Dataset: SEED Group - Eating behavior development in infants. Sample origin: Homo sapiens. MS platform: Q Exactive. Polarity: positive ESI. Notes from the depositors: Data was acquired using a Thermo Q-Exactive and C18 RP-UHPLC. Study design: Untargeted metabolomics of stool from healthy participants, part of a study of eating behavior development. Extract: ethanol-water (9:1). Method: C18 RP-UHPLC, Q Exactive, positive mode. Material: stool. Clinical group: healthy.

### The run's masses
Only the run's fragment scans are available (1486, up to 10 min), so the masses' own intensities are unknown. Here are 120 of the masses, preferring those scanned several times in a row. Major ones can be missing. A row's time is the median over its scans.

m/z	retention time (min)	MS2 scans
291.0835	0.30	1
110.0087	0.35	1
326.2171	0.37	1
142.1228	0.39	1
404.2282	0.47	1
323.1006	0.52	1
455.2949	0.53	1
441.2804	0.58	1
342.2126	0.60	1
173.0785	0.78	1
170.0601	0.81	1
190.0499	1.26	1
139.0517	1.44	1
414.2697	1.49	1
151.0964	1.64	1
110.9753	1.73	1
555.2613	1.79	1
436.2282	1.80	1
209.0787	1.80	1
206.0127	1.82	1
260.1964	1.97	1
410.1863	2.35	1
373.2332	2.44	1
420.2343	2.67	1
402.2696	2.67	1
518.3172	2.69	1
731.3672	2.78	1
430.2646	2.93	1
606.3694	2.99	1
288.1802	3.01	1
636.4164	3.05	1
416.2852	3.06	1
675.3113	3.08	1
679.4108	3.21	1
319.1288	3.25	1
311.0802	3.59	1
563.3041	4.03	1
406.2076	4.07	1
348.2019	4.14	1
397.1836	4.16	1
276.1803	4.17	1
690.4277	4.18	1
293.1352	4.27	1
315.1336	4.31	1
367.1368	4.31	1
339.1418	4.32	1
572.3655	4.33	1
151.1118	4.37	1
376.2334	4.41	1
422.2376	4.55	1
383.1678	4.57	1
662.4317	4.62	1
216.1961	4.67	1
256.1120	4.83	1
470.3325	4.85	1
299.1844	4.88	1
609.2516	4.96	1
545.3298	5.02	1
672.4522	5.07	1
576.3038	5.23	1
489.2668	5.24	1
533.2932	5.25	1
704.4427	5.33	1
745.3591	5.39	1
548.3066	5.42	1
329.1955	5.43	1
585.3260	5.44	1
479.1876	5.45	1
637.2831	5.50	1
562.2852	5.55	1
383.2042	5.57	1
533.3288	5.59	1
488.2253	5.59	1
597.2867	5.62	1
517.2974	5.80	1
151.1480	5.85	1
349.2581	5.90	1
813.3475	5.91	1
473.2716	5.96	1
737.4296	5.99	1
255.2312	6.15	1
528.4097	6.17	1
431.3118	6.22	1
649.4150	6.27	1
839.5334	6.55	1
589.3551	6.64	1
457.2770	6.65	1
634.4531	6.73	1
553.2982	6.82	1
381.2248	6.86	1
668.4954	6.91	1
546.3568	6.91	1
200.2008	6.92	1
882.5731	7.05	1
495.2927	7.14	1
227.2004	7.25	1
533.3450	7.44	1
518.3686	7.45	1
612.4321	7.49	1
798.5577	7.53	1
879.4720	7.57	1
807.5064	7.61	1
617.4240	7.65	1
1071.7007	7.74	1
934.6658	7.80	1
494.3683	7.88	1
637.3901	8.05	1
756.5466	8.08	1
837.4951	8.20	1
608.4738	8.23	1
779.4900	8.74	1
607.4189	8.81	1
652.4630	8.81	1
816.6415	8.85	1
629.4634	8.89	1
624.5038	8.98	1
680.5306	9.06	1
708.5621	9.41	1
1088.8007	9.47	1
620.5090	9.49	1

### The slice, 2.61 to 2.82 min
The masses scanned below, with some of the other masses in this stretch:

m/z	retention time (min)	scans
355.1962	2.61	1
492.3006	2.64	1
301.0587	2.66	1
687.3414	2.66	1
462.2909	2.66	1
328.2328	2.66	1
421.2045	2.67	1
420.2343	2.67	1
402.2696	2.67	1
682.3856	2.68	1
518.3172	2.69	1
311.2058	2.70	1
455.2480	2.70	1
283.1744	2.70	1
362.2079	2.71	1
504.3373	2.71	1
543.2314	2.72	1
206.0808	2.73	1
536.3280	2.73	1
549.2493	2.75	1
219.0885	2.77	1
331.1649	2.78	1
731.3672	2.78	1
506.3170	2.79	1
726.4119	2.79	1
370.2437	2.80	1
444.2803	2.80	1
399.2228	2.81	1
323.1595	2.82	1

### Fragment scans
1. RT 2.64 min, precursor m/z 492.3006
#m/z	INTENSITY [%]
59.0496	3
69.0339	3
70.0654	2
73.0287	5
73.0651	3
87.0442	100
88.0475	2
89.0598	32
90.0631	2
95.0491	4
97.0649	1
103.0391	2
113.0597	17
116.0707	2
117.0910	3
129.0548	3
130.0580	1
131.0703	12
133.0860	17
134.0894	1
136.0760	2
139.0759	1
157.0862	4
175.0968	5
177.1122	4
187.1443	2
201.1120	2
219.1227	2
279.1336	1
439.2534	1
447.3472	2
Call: [M+NH4]+ of C20H42O12; a weak lead is OCCOCCOCCOCCOCCOOCCOCCOCCOCCOCCO or something close to it.
Chance of each structure for C20H42O12 [M+NH4]+: OCCOCCOCCOCCOCCOOCCOCCOCCOCCOCCO, p=0.20; something else, p=0.80
Peak assignments: m/z 73.0287 C3H5O2+; m/z 87.0442 C4H7O2+; m/z 89.0598 C4H9O2+; m/z 95.0491 C6H7O+; m/z 113.0597 C6H9O2+; m/z 131.0703 C6H11O3+; m/z 175.0968 C8H15O4+

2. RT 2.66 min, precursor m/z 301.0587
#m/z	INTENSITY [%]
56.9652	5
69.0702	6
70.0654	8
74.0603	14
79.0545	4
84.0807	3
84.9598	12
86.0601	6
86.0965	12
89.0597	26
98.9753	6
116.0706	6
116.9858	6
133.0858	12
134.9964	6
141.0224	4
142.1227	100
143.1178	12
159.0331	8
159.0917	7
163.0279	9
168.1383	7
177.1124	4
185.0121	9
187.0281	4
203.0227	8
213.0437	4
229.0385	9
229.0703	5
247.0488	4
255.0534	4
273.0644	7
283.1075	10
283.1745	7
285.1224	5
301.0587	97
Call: Likely metal adduct ion. A better scan would help confirm this.

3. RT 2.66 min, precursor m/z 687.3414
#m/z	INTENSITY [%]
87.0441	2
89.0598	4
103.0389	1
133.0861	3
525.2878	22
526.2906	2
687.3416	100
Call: Likely formula C28H56O17 ([M+Na]+, ion C28H56NaO17+).
Chance of each structure for C28H56O17 [M+Na]+: OCCOCCOCCOCCOCCOCCOCCOCCOCCOCCOCCOC1OC(CO)C(O)C(O)C1O (in silico), p=0.18; something else, p=0.82
Peak assignments: m/z 87.0441 C4H7O2+; m/z 89.0598 C4H9O2+; m/z 103.0389 C4H7O3+; m/z 525.2878 C22H46NaO12+ (loss of C6H10O5); m/z 687.3416 C28H56NaO17+ precursor

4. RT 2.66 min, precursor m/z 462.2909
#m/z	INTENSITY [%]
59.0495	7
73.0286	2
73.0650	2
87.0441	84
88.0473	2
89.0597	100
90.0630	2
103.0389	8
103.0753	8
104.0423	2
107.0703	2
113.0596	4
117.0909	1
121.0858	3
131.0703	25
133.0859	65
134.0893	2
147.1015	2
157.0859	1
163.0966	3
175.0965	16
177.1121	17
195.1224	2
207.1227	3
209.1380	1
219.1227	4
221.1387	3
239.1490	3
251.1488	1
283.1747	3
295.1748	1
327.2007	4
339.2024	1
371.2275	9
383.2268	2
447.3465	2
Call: [M+NH4]+ of C19H40O11; a weak lead is OCCOCCOCCOCCOCCOCCOCCOCCOCCOCO or something close to it.
Peak assignments: m/z 59.0495 C3H7O+; m/z 87.0441 C4H7O2+; m/z 89.0597 C4H9O2+; m/z 103.0389 C4H7O3+; m/z 103.0753 C5H11O2+; m/z 113.0596 C6H9O2+; m/z 131.0703 C6H11O3+; m/z 175.0965 C8H15O4+; m/z 177.1121 C8H17O4+; m/z 371.2275 C16H35O9+ (loss of C3H9NO2)

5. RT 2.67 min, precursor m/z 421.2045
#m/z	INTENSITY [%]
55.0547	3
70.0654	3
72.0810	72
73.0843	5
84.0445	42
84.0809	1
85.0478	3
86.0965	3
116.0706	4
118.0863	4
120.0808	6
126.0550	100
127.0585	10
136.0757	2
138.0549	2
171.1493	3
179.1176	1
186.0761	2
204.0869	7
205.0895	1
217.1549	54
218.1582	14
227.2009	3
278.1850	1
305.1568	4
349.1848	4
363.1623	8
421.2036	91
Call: Ion formula probably C17H34NaO10+. Another ion of the same compound would help confirm this. Some main peaks are unassigned, so the spectrum may be mixed.

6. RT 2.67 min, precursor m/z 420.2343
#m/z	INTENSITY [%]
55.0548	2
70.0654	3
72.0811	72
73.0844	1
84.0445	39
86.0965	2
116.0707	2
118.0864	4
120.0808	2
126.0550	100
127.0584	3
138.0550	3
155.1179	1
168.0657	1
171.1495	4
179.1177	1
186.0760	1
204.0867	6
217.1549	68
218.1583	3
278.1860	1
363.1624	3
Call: Level 3: related to the [M+H]+ ion of Aspartylglycosamine, CC(=O)NC1C(NC(=O)CC(N)C(=O)O)OC(CO)C(O)C1O, with +C6H12 (+84.0939 Da). That gives C18H33N3O8 ([M+H]+). The scaffold is a hypothesis.
Peak assignments: m/z 84.0445 C4H6NO+; m/z 126.0550 C6H8NO2+; m/z 138.0550 C7H8NO2+; m/z 168.0657 C8H10NO3+; m/z 171.1495 C9H19N2O+; m/z 186.0760 C8H12NO4+; m/z 204.0867 C8H14NO5+; m/z 217.1549 C10H21N2O3+

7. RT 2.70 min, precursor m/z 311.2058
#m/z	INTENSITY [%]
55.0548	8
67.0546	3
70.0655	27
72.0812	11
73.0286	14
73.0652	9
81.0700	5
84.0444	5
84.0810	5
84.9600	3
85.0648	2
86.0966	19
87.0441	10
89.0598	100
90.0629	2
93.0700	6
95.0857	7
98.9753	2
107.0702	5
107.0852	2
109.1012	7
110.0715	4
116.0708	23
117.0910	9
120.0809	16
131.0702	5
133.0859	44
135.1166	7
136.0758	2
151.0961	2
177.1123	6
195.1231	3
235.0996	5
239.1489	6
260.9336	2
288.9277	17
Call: Low-mass fragments fit 116.0708 C5H10NO2+, 109.1012 C8H13+, 95.0857 C7H11+, 93.0700 C7H9+, 89.0598 C4H9O2+, 87.0441 C4H7O2+, 86.0966 C5H12N+, 81.0700 C6H9+, 73.0652 C4H9O+, 73.0286 C3H5O2+, 72.0812 C4H10N+, 70.0655 C4H8N+, 55.0548 C4H7+.

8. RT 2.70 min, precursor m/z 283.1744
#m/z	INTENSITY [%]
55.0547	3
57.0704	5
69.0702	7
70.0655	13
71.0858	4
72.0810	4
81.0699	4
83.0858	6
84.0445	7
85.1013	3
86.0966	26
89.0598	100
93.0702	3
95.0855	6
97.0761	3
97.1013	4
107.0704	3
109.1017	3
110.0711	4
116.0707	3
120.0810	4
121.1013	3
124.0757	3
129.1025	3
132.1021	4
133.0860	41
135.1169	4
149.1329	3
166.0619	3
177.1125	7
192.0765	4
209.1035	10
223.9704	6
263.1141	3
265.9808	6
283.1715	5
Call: Low-mass fragments fit 95.0855 C7H11+, 89.0598 C4H9O2+, 86.0966 C5H12N+, 84.0445 C4H6NO+, 83.0858 C6H11+, 70.0655 C4H8N+, 69.0702 C5H9+, 57.0704 C4H9+.

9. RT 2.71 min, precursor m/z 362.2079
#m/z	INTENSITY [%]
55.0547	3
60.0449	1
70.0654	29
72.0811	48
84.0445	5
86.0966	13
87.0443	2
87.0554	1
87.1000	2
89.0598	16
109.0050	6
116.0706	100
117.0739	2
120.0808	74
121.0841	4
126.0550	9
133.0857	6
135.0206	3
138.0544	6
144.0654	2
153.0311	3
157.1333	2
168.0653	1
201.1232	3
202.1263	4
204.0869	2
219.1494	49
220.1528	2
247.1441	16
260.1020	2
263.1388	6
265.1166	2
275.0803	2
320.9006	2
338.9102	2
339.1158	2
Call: [M+H]+ of C19H27N3O4; a weak lead is Val-Phe-Pro, CC(C)C(N)C(=O)NC(Cc1ccccc1)C(=O)N1CCCC1C(=O)O or something close to it. Class: Carboxylic acids and derivatives.
Chance of each structure for C19H27N3O4 [M+H]+: Val-Phe-Pro, CC(C)C(N)C(=O)NC(Cc1ccccc1)C(=O)N1CCCC1C(=O)O, p=0.43; something else, p=0.57
Peak assignments: m/z 70.0654 C4H8N+; m/z 72.0811 C4H10N+; m/z 84.0445 C4H6NO+; m/z 86.0966 C5H12N+; m/z 116.0706 C5H10NO2+; m/z 120.0808 C8H10N+; m/z 126.0550 C6H8NO2+; m/z 138.0544 C7H8NO2+; m/z 219.1494 C13H19N2O+ (loss of C6H9NO3); m/z 247.1441 C14H19N2O2+ (loss of C5H9NO2); m/z 263.1388 C14H19N2O3+ (loss of C5H9NO)

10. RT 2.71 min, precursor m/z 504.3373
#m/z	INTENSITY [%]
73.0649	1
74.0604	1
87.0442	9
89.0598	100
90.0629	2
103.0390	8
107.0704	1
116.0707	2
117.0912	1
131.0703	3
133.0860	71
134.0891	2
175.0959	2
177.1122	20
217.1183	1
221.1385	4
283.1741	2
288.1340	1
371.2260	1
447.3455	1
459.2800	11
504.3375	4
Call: [M+NH4]+ of C22H46O11; best candidate, uncertain: CCOCCOCCOCCOCCOCCOCCOCCOCCOCCOCCO.
Chance of each structure for C22H46O11 [M+NH4]+: CCOCCOCCOCCOCCOCCOCCOCCOCCOCCOCCO, p=0.64; OCCOCCOCCOCCOCCCCOCCOCCOCCOCCOCCO, p=0.03; something else, p=0.33
Peak assignments: m/z 87.0442 C4H7O2+; m/z 89.0598 C4H9O2+; m/z 103.0390 C4H7O3+; m/z 177.1122 C8H17O4+; m/z 459.2800 C20H43O11+ (loss of C2H7N); m/z 504.3375 C22H50NO11+ precursor

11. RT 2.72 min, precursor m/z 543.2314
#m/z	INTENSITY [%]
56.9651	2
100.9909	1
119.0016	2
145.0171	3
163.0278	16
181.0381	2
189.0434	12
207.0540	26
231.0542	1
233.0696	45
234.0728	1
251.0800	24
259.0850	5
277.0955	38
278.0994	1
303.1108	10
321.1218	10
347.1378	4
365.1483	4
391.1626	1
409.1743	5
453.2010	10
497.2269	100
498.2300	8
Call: Ion formula probably C26H36N2NaO9+. Another ion of the same compound would help confirm this.
Peak assignments: m/z 189.0434 C11H6N2Na+; m/z 207.0540 C11H8N2NaO+; m/z 233.0696 C13H10N2NaO+; m/z 251.0800 C13H12N2NaO2+; m/z 259.0850 C15H12N2NaO+; m/z 277.0955 C15H14N2NaO2+; m/z 303.1108 C17H16N2NaO2+; m/z 321.1218 C17H18N2NaO3+; m/z 365.1483 C19H22N2NaO4+ (loss of C7H14O5); m/z 497.2269 C25H34N2NaO7+ (loss of CH2O2)

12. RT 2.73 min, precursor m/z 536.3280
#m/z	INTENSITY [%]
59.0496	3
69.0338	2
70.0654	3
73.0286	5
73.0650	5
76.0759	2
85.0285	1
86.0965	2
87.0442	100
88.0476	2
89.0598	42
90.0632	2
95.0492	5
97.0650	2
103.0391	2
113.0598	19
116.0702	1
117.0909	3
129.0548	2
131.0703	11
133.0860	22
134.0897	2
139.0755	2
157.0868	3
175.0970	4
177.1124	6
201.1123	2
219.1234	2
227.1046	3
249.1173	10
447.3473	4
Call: Likely formula C22H46O13 ([M+NH4]+, ion C22H50NO13+).
Peak assignments: m/z 73.0286 C3H5O2+; m/z 73.0650 C4H9O+; m/z 87.0442 C4H7O2+; m/z 89.0598 C4H9O2+; m/z 95.0492 C6H7O+; m/z 113.0598 C6H9O2+; m/z 131.0703 C6H11O3+; m/z 175.0970 C8H15O4+; m/z 177.1124 C8H17O4+

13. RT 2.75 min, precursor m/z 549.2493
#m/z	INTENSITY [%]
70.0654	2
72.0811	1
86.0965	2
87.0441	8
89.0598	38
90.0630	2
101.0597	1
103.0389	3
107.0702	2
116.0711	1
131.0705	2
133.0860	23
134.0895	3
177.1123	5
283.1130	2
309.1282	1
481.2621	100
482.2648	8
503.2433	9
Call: Low-mass fragments fit 89.0598 C4H9O2+, 87.0441 C4H7O2+.

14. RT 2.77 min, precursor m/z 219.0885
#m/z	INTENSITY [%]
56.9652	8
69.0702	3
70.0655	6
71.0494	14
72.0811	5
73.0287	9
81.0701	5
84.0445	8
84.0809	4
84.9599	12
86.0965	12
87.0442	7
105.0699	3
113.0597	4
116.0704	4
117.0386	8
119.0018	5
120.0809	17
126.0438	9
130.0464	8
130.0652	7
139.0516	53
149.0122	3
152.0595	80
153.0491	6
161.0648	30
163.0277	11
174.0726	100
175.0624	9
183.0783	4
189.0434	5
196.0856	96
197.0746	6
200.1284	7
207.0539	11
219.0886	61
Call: Low-mass fragments fit 130.0652 C9H8N+, 120.0809 C8H10N+, 87.0442 C4H7O2+, 86.0965 C5H12N+, 84.0445 C4H6NO+, 81.0701 C6H9+, 73.0287 C3H5O2+, 71.0494 C4H7O+, 70.0655 C4H8N+.

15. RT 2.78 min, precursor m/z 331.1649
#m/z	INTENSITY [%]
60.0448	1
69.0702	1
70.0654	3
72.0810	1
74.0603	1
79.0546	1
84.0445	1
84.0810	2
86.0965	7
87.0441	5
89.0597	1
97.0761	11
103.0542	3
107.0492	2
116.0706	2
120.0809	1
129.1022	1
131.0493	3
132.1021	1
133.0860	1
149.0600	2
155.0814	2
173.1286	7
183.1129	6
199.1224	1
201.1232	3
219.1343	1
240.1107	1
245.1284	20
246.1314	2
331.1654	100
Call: Likely formula C18H22N2O4 ([M+H]+, ion C18H23N2O4+). A better scan would help confirm this.
Peak assignments: m/z 70.0654 C4H8N+; m/z 72.0810 C4H10N+; m/z 74.0603 C3H8NO+; m/z 84.0810 C5H10N+; m/z 86.0965 C5H12N+; m/z 87.0441 C4H7O2+; m/z 97.0761 C5H9N2+; m/z 103.0542 C8H7+; m/z 107.0492 C7H7O+; m/z 116.0706 C5H10NO2+; m/z 120.0809 C8H10N+; m/z 131.0493 C9H7O+; m/z 132.1021 C6H14NO2+ (loss of C12H9NO2); m/z 149.0600 C9H9O2+ (loss of C9H14N2O2); m/z 155.0814 C7H11N2O2+ (loss of C11H12O2); m/z 173.1286 C8H17N2O2+ (loss of C10H6O2); m/z 183.1129 C9H15N2O2+ (loss of C9H8O2); m/z 199.1224 C13H15N2+ (loss of C5H8O4); m/z 201.1232 C9H17N2O3+ (loss of C9H6O); m/z 245.1284 C14H17N2O2+ (loss of C4H6O2); m/z 331.1654 C18H23N2O4+ precursor

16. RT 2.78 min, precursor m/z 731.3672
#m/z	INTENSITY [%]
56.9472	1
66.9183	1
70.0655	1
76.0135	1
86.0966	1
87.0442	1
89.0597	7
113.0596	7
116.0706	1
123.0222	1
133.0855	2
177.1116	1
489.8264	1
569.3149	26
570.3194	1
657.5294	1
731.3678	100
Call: Likely formula C30H60O18 ([M+Na]+, ion C30H60NaO18+).
Chance of each structure for C30H60O18 [M+Na]+: OCCOCCOCCOCCOCCOCCOCCOCCOCCOCCOCCOCCOC1OC(CO)C(O)C(O)C1O (in silico), p=0.16; something else, p=0.84
Peak assignments: m/z 87.0442 C4H7O2+; m/z 89.0597 C4H9O2+; m/z 113.0596 C6H9O2+; m/z 569.3149 C24H50NaO13+ (loss of C6H10O5); m/z 731.3678 C30H60NaO18+ precursor

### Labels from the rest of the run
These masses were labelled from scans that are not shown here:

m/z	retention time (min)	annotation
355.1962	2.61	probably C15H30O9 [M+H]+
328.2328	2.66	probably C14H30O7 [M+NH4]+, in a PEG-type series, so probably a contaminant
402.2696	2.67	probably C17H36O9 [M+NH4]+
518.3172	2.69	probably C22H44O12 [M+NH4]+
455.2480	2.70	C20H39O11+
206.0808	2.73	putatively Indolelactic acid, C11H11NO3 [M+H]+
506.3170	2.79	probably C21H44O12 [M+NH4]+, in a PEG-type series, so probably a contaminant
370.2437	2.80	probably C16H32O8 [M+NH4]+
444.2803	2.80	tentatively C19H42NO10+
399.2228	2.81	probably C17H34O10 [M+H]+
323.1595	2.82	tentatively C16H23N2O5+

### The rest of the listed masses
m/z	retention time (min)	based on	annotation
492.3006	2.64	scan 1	tentatively OCCOCCOCCOCCOCCOOCCOCCOCCOCCOCCO or an isomer, C20H42O12 [M+NH4]+, usually a lab contaminant
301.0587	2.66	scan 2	probably a metal adduct ion
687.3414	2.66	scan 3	probably C28H56O17 [M+Na]+, in a PEG-type series, so probably a contaminant
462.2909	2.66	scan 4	tentatively OCCOCCOCCOCCOCCOCCOCCOCCOCCOCO or an isomer, C19H40O11 [M+NH4]+, usually a lab contaminant
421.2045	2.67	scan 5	tentatively C17H34NaO10+ (the spectrum may be mixed)
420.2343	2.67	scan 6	probably C18H33N3O8 [M+H]+
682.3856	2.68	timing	probably [M+NH4]+ of the molecule that gives 687.3414 (C28H56O17), in a PEG-type series, so probably a contaminant
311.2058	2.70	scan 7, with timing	probably [M+H]+ of the molecule that gives 328.2328 (C14H30O7), in a PEG-type series, so probably a contaminant
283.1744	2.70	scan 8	unknown
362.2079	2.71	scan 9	tentatively Val-Phe-Pro or an isomer, C19H27N3O4 [M+H]+
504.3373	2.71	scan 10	tentatively CCOCCOCCOCCOCCOCCOCCOCCOCCOCCOCCO, C22H46O11 [M+NH4]+, usually a lab contaminant
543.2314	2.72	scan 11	tentatively C26H36N2NaO9+
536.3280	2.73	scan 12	probably C22H46O13 [M+NH4]+
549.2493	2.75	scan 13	unknown
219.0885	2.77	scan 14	unknown
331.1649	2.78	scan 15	probably C18H22N2O4 [M+H]+
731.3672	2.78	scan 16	probably C30H60O18 [M+Na]+, in a PEG-type series, so probably a contaminant
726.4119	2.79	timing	probably [M+NH4]+ of the molecule that gives 731.3672 (C30H60O18), in a PEG-type series, so probably a contaminant

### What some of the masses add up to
- At 2.66 min, 2 masses probably come from one molecule, C28H56O17, in a PEG-type series, so probably a contaminant: 687.3414 [M+Na]+ and 682.3856 [M+NH4]+.
- At 2.66 min, 2 masses probably come from one molecule, C14H30O7, in a PEG-type series, so probably a contaminant: 328.2328 [M+NH4]+ and 311.2058 [M+H]+.
- At 2.78 min, 2 masses probably come from one molecule, C30H60O18, in a PEG-type series, so probably a contaminant: 731.3672 [M+Na]+ and 726.4119 [M+NH4]+.